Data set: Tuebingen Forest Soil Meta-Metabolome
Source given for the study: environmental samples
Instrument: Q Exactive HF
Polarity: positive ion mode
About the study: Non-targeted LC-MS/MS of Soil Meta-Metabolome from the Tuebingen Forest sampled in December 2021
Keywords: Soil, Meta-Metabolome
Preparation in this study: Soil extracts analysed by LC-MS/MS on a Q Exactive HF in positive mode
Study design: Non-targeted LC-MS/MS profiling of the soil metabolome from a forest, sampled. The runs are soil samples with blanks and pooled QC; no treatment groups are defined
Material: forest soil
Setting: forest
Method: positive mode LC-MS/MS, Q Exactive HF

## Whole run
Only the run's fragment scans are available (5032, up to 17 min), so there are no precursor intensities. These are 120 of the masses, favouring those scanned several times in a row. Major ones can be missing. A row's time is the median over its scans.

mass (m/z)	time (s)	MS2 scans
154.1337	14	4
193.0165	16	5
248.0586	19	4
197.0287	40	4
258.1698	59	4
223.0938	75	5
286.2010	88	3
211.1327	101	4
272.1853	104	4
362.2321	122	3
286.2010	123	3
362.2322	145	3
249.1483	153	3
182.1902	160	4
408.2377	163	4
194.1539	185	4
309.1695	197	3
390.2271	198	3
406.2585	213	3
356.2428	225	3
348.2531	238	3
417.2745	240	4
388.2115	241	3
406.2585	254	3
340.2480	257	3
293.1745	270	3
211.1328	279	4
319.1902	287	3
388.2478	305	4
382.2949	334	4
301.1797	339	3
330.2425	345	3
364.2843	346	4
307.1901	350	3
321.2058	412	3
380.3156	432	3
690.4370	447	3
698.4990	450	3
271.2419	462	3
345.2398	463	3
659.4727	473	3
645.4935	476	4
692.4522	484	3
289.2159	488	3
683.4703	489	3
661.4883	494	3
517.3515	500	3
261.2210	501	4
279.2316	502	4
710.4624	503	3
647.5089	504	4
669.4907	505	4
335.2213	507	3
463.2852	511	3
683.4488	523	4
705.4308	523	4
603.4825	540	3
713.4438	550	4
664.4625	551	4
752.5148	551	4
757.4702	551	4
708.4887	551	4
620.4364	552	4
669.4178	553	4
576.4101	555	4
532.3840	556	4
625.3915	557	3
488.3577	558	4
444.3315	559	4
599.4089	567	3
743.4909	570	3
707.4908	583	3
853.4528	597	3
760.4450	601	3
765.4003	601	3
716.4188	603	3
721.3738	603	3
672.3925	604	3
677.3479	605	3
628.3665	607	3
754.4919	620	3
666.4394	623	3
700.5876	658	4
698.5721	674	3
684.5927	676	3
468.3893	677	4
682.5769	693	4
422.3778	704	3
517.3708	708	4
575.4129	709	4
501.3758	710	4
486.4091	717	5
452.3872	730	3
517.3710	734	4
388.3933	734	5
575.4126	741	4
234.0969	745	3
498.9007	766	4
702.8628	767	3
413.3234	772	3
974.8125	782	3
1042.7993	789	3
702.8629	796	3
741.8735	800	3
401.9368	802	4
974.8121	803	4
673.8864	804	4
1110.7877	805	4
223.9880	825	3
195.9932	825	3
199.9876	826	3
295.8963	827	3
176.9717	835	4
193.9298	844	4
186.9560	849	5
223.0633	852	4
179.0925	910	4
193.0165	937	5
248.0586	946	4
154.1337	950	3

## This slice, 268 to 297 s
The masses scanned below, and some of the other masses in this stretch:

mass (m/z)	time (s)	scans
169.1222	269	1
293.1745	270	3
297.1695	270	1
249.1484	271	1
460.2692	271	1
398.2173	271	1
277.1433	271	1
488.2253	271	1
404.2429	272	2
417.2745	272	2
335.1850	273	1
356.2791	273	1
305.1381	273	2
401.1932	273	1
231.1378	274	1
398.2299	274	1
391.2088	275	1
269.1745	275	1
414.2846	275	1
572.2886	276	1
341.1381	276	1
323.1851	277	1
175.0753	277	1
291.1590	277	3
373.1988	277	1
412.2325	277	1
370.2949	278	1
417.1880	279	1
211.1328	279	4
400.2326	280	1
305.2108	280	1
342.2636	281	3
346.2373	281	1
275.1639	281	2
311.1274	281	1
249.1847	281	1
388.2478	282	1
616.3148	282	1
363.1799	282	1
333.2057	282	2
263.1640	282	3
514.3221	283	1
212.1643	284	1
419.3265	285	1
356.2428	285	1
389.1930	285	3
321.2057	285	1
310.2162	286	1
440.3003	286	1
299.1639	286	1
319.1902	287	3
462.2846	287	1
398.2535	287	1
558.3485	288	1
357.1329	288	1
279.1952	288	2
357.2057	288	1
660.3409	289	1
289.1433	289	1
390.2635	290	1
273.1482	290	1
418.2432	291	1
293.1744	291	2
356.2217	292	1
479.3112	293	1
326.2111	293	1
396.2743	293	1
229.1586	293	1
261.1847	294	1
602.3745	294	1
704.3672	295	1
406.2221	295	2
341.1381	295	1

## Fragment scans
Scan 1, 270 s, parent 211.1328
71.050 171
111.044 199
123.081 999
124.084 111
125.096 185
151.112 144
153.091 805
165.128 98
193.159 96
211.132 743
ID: The ion is C12H19O3+. Estimated probability 1.00.
Annotated peaks:
m/z 71.050 C4H7O+
m/z 111.044 C6H7O2+
m/z 123.081 C8H11O+
m/z 125.096 C8H13O+
m/z 151.112 C10H15O+
m/z 153.091 C9H13O2+
m/z 165.128 C11H17O+
m/z 211.132 C12H19O3+ precursor

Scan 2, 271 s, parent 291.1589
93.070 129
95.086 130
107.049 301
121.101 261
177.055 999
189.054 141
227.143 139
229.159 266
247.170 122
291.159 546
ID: The ion is C17H23O4+. Estimated probability 0.99.
Annotated peaks:
m/z 93.070 C7H9+
m/z 95.086 C7H11+
m/z 107.049 C7H7O+
m/z 177.055 C10H9O3+
m/z 189.054 C11H9O3+
m/z 227.143 C16H19O+
m/z 229.159 C16H21O+
m/z 247.170 C16H23O2+
m/z 291.159 C17H23O4+ precursor

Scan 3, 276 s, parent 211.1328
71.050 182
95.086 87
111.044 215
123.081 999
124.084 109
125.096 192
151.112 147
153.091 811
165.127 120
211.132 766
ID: The ion is C12H19O3+. Estimated probability 1.00.
Annotated peaks:
m/z 71.050 C4H7O+
m/z 95.086 C7H11+
m/z 111.044 C6H7O2+
m/z 123.081 C8H11O+
m/z 125.096 C8H13O+
m/z 151.112 C10H15O+
m/z 153.091 C9H13O2+
m/z 165.127 C11H17O+
m/z 211.132 C12H19O3+ precursor

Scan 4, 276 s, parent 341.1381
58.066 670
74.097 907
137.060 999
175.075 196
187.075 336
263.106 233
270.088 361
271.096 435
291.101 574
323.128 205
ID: The ion is C20H21O5+. Estimated probability 1.00.
Annotated peaks:
m/z 137.060 C8H9O2+
m/z 175.075 C11H11O2+
m/z 187.075 C12H11O2+
m/z 263.106 C18H15O2+
m/z 270.088 C16H14O4+•
m/z 291.101 C19H15O3+
m/z 323.128 C20H19O4+

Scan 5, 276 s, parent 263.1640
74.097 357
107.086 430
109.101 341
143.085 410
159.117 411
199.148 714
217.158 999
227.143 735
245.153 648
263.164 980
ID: The ion is C16H23O3+. Estimated probability 1.00.
Annotated peaks:
m/z 107.086 C8H11+
m/z 109.101 C8H13+
m/z 143.085 C11H11+
m/z 199.148 C15H19+
m/z 217.158 C15H21O+
m/z 227.143 C16H19O+
m/z 245.153 C16H21O2+
m/z 263.164 C16H23O3+ precursor

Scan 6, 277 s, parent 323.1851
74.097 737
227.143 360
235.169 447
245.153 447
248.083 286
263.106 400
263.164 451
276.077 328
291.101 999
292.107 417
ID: Best ion formula, uncertain: C18H27O5+. Much of the strong signal is not assigned to this ion.

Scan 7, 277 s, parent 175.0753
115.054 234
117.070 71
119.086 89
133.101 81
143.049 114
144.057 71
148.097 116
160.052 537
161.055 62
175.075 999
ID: The ion is C11H11O2+. Estimated probability 1.00.
Annotated peaks:
m/z 115.054 C9H7+
m/z 117.070 C9H9+
m/z 119.086 C9H11+
m/z 143.049 C10H7O+
m/z 144.057 C10H8O+•
m/z 160.052 C10H8O2+•
m/z 175.075 C11H11O2+ precursor

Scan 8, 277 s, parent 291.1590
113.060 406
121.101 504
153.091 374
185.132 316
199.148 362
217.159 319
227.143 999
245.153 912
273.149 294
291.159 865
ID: The ion is C17H23O4+. Estimated probability 1.00.
Annotated peaks:
m/z 113.060 C6H9O2+
m/z 153.091 C9H13O2+
m/z 185.132 C14H17+
m/z 199.148 C15H19+
m/z 217.159 C15H21O+
m/z 227.143 C16H19O+
m/z 245.153 C16H21O2+
m/z 273.149 C17H21O3+
m/z 291.159 C17H23O4+ precursor

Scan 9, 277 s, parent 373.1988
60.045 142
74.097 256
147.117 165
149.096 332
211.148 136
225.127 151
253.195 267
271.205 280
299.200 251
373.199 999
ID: C20H30NaO5+; most likely C20H30O5 as [M+Na]+. No structure assigned. A better scan would help confirm this. Estimated probability 0.87.
Annotated peaks:
m/z 211.148 C16H19+
m/z 253.195 C19H25+
m/z 271.205 C19H27O+
m/z 299.200 C20H27O2+
m/z 373.199 C20H30NaO5+ precursor

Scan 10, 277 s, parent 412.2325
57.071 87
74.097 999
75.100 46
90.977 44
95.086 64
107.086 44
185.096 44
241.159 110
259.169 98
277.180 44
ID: Best ion formula, uncertain: C21H34NO7+. Estimated probability 0.60.
Annotated peaks:
m/z 57.071 C4H9+
m/z 74.097 C4H12N+
m/z 95.086 C7H11+
m/z 107.086 C8H11+
m/z 185.096 C13H13O+
m/z 259.169 C17H23O2+
m/z 277.180 C17H25O3+

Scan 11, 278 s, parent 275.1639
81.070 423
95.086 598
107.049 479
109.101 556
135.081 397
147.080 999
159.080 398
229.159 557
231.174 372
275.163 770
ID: The ion is C17H23O3+. Estimated probability 1.00.
Annotated peaks:
m/z 81.070 C6H9+
m/z 95.086 C7H11+
m/z 107.049 C7H7O+
m/z 109.101 C8H13+
m/z 135.081 C9H11O+
m/z 159.080 C11H11O+
m/z 229.159 C16H21O+
m/z 231.174 C16H23O+
m/z 275.163 C17H23O3+ precursor

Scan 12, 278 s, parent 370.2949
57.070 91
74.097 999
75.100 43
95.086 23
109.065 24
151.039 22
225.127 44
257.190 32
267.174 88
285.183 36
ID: The ion is C21H40NO4+. Estimated probability 0.99.
Annotated peaks:
m/z 57.070 C4H9+

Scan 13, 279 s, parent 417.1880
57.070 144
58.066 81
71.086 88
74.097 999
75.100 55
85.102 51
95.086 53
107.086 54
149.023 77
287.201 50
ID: The ion is C21H30NaO7+. This ion alone may not settle the call. Much of the strong signal is not assigned to this ion.

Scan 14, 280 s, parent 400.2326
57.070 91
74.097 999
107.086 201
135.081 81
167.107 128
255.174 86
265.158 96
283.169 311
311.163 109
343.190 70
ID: The ion is C20H34NO7+. Estimated probability 0.94.
Annotated peaks:
m/z 57.070 C4H9+
m/z 107.086 C8H11+
m/z 135.081 C9H11O+
m/z 167.107 C10H15O2+
m/z 255.174 C18H23O+
m/z 265.158 C19H21O+
m/z 283.169 C19H23O2+

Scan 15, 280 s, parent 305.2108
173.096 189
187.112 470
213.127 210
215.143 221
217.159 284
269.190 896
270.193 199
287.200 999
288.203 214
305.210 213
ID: C19H29O3+; most likely C19H28O3 as [M+H]+. No structure assigned. Estimated probability 0.96.
Annotated peaks:
m/z 173.096 C12H13O+
m/z 187.112 C13H15O+
m/z 215.143 C15H19O+
m/z 217.159 C15H21O+
m/z 269.190 C19H25O+
m/z 287.200 C19H27O2+
m/z 305.210 C19H29O3+ precursor

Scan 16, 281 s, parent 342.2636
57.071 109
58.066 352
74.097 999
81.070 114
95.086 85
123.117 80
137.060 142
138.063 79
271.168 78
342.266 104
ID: The ion is C19H36NO4+. Estimated probability 0.96.
Annotated peaks:
m/z 57.071 C4H9+
m/z 81.070 C6H9+
m/z 95.086 C7H11+
m/z 137.060 C8H9O2+
m/z 342.266 C19H36NO4+ precursor

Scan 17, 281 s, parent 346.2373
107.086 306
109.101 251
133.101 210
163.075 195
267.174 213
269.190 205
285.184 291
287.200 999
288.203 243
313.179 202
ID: The ion is C21H32NO3+. Estimated probability 0.99.
Annotated peaks:
m/z 107.086 C8H11+
m/z 109.101 C8H13+
m/z 163.075 C10H11O2+
m/z 267.174 C19H23O+
m/z 269.190 C19H25O+
m/z 285.184 C19H25O2+
m/z 287.200 C19H27O2+

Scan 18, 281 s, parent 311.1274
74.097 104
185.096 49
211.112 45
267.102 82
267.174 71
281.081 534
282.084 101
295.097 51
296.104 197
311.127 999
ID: C19H19O4+; most likely C19H18O4 as [M+H]+. No structure assigned. Estimated probability 0.83.
Annotated peaks:
m/z 185.096 C13H13O+
m/z 211.112 C15H15O+
m/z 267.102 C17H15O3+
m/z 281.081 C17H13O4+
m/z 295.097 C18H15O4+
m/z 296.104 C18H16O4+•
m/z 311.127 C19H19O4+ precursor

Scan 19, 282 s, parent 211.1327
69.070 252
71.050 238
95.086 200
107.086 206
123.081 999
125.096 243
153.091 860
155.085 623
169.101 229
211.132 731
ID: The ion is C12H19O3+. Estimated probability 1.00.
Annotated peaks:
m/z 69.070 C5H9+
m/z 71.050 C4H7O+
m/z 95.086 C7H11+
m/z 107.086 C8H11+
m/z 123.081 C8H11O+
m/z 125.096 C8H13O+
m/z 153.091 C9H13O2+
m/z 211.132 C12H19O3+ precursor

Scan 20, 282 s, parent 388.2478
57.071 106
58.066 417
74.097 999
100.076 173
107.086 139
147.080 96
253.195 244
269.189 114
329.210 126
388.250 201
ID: Best ion formula, uncertain: C23H34NO4+. A better scan would help confirm this. Estimated probability 0.77.
Annotated peaks:
m/z 57.071 C4H9+
m/z 58.066 C3H8N+
m/z 74.097 C4H12N+
m/z 100.076 C5H10NO+
m/z 107.086 C8H11+
m/z 253.195 C19H25+
m/z 388.250 C23H34NO4+ precursor

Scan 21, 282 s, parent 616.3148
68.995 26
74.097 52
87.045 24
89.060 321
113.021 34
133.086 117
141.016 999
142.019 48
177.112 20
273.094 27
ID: Fragments with one fitting formula: 89.060 C4H9O2+, 74.097 C4H12N+.

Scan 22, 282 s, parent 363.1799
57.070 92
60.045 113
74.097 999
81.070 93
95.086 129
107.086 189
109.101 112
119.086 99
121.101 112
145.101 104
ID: The ion is C20H27O6+. Much of the strong signal is not assigned to this ion.

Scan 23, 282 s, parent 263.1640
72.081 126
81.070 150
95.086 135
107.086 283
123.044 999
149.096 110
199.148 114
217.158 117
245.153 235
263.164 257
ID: The ion is C16H23O3+. Estimated probability 1.00.
Annotated peaks:
m/z 81.070 C6H9+
m/z 95.086 C7H11+
m/z 107.086 C8H11+
m/z 123.044 C7H7O2+
m/z 199.148 C15H19+
m/z 217.158 C15H21O+
m/z 245.153 C16H21O2+
m/z 263.164 C16H23O3+ precursor

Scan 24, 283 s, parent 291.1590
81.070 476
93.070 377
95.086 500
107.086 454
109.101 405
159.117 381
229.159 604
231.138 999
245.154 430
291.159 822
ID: The ion is C17H23O4+. Estimated probability 0.99.
Annotated peaks:
m/z 81.070 C6H9+
m/z 93.070 C7H9+
m/z 95.086 C7H11+
m/z 107.086 C8H11+
m/z 109.101 C8H13+
m/z 229.159 C16H21O+
m/z 231.138 C15H19O2+
m/z 245.154 C16H21O2+
m/z 291.159 C17H23O4+ precursor

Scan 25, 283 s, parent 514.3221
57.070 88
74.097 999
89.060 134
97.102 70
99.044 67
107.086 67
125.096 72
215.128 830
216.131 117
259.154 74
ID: Tentative formulas, best first: C23H48NO11+, score 0.71. Assuming C23H48NO11+: assigned product ions: 259.154 C13H23O5+, 215.128 C11H19O4+, 125.096 C8H13O+, 107.086 C8H11+, 99.044 C5H7O2+, 97.102 C7H13+, 89.060 C4H9O2+, 57.070 C4H9+.

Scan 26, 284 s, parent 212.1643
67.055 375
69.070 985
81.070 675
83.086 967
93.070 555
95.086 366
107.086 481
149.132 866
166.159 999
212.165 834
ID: The ion is C12H22NO2+. Estimated probability 1.00.
Annotated peaks:
m/z 67.055 C5H7+
m/z 69.070 C5H9+
m/z 81.070 C6H9+
m/z 83.086 C6H11+
m/z 93.070 C7H9+
m/z 95.086 C7H11+
m/z 107.086 C8H11+
m/z 149.132 C11H17+
m/z 166.159 C11H20N+
m/z 212.165 C12H22NO2+ precursor
Candidates, with the chance of each:
azacyclotridecane-2,13-dione, O=C1CCCCCCCCCCC(=O)N1 as [M+H]+: 0.16
12-amino-12-oxododecanoic acid, NC(=O)CCCCCCCCCCC(=O)O as [M+H-H2O]+ (in silico): 0.09
none of these: 0.75

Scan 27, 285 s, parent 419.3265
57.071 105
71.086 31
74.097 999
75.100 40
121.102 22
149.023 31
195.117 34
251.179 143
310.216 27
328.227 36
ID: Tentative formulas, best first: C25H43N2O3+, score 0.53. Top candidate: [M+H]+ of C25H42N2O3. Assuming C25H43N2O3+: fragment formulas: 74.097 C4H12N+, 57.071 C4H9+.

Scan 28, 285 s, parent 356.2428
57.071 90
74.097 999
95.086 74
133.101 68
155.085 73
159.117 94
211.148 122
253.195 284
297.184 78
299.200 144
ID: Best ion formula, uncertain: C19H34NO5+. A better scan would help confirm this. Estimated probability 0.75.
Annotated peaks:
m/z 57.071 C4H9+
m/z 95.086 C7H11+
m/z 155.085 C12H11+
m/z 211.148 C16H19+

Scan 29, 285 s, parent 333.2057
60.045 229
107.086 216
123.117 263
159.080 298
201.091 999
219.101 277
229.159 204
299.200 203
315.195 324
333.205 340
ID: The ion is C20H29O4+. Estimated probability 1.00.
Annotated peaks:
m/z 107.086 C8H11+
m/z 159.080 C11H11O+
m/z 201.091 C13H13O2+
m/z 219.101 C13H15O3+
m/z 229.159 C16H21O+
m/z 315.195 C20H27O3+
m/z 333.205 C20H29O4+ precursor

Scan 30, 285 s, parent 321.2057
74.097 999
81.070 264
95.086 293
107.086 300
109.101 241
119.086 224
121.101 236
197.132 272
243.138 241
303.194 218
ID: C19H29O4+; most likely C19H28O4 as [M+H]+. No structure assigned. Estimated probability 0.78.
Annotated peaks:
m/z 81.070 C6H9+
m/z 95.086 C7H11+
m/z 107.086 C8H11+
m/z 109.101 C8H13+
m/z 119.086 C9H11+
m/z 243.138 C16H19O2+
Candidates for C19H28O4 [M+H]+, with the chance of each:
CC1(C(=O)O)CCCC2(C)C3CCC4(O)CC3(CCC12)CC4=O: 0.09
3-HYDROXY-4-(SUCCIN-2-YL)-CARYOLANE delta-LACTONE, CC12CCC3C(CC3(C)C)C3(C1)OC(=O)CC(C(=O)O)C3CC2: 0.03
CC1(C(=O)O)CCCC2(C)C3CCC4CC3(CCC12)CC(=O)O4: 0.03
none of these: 0.85

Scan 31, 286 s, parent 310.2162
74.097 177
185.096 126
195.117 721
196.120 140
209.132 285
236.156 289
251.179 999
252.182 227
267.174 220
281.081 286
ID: Best ion formula, uncertain: C21H28NO+. Estimated probability 0.79.
Annotated peaks:
m/z 74.097 C4H12N+
m/z 185.096 C13H13O+
m/z 195.117 C15H15+
m/z 209.132 C16H17+
m/z 236.156 C18H20+•
m/z 251.179 C19H23+
m/z 267.174 C19H23O+

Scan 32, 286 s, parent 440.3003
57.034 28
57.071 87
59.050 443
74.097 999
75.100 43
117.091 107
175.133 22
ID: The ion is C24H42NO6+. Estimated probability 0.96.
Annotated peaks:
m/z 57.071 C4H9+
m/z 59.050 C3H7O+
m/z 74.097 C4H12N+
m/z 117.091 C6H13O2+

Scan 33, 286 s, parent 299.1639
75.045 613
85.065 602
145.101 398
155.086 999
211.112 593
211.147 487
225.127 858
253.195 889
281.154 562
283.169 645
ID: C19H23O3+; most likely C19H22O3 as [M+H]+. No structure assigned. Estimated probability 0.82.
Annotated peaks:
m/z 75.045 C3H7O2+
m/z 85.065 C5H9O+
m/z 155.086 C12H11+
m/z 211.112 C15H15O+
m/z 211.147 C16H19+
m/z 225.127 C16H17O+
m/z 281.154 C19H21O2+

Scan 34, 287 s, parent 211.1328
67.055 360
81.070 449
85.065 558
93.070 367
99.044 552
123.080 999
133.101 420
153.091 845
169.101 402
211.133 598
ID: The ion is C12H19O3+. Estimated probability 1.00.
Annotated peaks:
m/z 67.055 C5H7+
m/z 81.070 C6H9+
m/z 85.065 C5H9O+
m/z 93.070 C7H9+
m/z 99.044 C5H7O2+
m/z 123.080 C8H11O+
m/z 153.091 C9H13O2+
m/z 211.133 C12H19O3+ precursor

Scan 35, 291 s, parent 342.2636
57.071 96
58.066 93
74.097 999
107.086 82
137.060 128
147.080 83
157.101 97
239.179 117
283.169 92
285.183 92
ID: The ion is C19H36NO4+. Estimated probability 0.96.
Annotated peaks:
m/z 57.071 C4H9+
m/z 107.086 C8H11+
m/z 137.060 C8H9O2+
m/z 239.179 C18H23+

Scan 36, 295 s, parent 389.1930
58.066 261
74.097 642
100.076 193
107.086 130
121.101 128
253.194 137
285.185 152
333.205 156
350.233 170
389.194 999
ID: Best ion formula, uncertain: C20H30NaO6+. Estimated probability 0.63.
Annotated peaks:
m/z 107.086 C8H11+
m/z 285.185 C19H25O2+
m/z 333.205 C18H30NaO4+
m/z 389.194 C20H30NaO6+ precursor

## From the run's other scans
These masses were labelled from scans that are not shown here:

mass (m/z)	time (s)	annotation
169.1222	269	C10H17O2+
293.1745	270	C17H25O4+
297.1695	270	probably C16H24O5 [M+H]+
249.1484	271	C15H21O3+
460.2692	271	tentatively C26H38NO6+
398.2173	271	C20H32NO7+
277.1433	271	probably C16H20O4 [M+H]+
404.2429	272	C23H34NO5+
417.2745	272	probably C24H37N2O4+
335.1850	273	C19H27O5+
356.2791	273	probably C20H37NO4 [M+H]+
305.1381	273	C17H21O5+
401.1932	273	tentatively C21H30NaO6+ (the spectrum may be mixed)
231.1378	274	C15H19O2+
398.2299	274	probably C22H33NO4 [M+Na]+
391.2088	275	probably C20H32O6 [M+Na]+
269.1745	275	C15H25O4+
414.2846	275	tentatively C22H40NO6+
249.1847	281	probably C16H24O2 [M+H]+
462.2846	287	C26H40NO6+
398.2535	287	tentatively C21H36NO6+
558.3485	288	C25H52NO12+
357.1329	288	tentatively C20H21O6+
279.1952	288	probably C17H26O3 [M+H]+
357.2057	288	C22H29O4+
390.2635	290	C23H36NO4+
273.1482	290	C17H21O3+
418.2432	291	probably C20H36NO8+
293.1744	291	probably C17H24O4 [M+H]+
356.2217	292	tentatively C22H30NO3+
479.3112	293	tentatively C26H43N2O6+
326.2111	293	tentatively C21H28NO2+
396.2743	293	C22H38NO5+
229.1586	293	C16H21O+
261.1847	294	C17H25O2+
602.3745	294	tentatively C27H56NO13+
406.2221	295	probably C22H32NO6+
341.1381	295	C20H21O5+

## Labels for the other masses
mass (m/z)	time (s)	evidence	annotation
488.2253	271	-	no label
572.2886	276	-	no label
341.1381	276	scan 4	C20H21O5+
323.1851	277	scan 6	tentatively C18H27O5+ (the spectrum may be mixed)
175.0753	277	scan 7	C11H11O2+
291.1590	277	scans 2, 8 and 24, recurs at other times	C17H23O4+ (perhaps background, or a peak's tail)
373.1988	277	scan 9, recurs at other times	probably C20H30O5 [M+Na]+ (perhaps background, or a peak's tail)
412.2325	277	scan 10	tentatively C21H34NO7+
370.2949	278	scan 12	C21H40NO4+
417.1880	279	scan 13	probably C21H30NaO7+ (the spectrum may be mixed)
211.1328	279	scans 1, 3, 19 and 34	C12H19O3+
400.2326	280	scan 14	C20H34NO7+
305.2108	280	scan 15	probably C19H28O3 [M+H]+
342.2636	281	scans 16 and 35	C19H36NO4+
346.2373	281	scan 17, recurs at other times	C21H32NO3+ (perhaps background, or a peak's tail)
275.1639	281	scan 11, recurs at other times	C17H23O3+ (perhaps background, or a peak's tail)
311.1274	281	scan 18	probably C19H18O4 [M+H]+
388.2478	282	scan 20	tentatively C23H34NO4+
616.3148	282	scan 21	no label
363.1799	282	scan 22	probably C20H27O6+ (the spectrum may be mixed)
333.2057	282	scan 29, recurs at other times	C20H29O4+ (perhaps background, or a peak's tail)
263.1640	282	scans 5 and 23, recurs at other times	C16H23O3+ (perhaps background, or a peak's tail)
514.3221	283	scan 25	no label
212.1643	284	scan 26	C12H22NO2+
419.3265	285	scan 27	no label
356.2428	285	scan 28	tentatively C19H34NO5+
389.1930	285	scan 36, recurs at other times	tentatively C20H30NaO6+ (perhaps background, or a peak's tail)
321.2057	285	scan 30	probably C19H28O4 [M+H]+
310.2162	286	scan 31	tentatively C21H28NO+
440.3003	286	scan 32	C24H42NO6+
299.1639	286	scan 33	probably C19H22O3 [M+H]+
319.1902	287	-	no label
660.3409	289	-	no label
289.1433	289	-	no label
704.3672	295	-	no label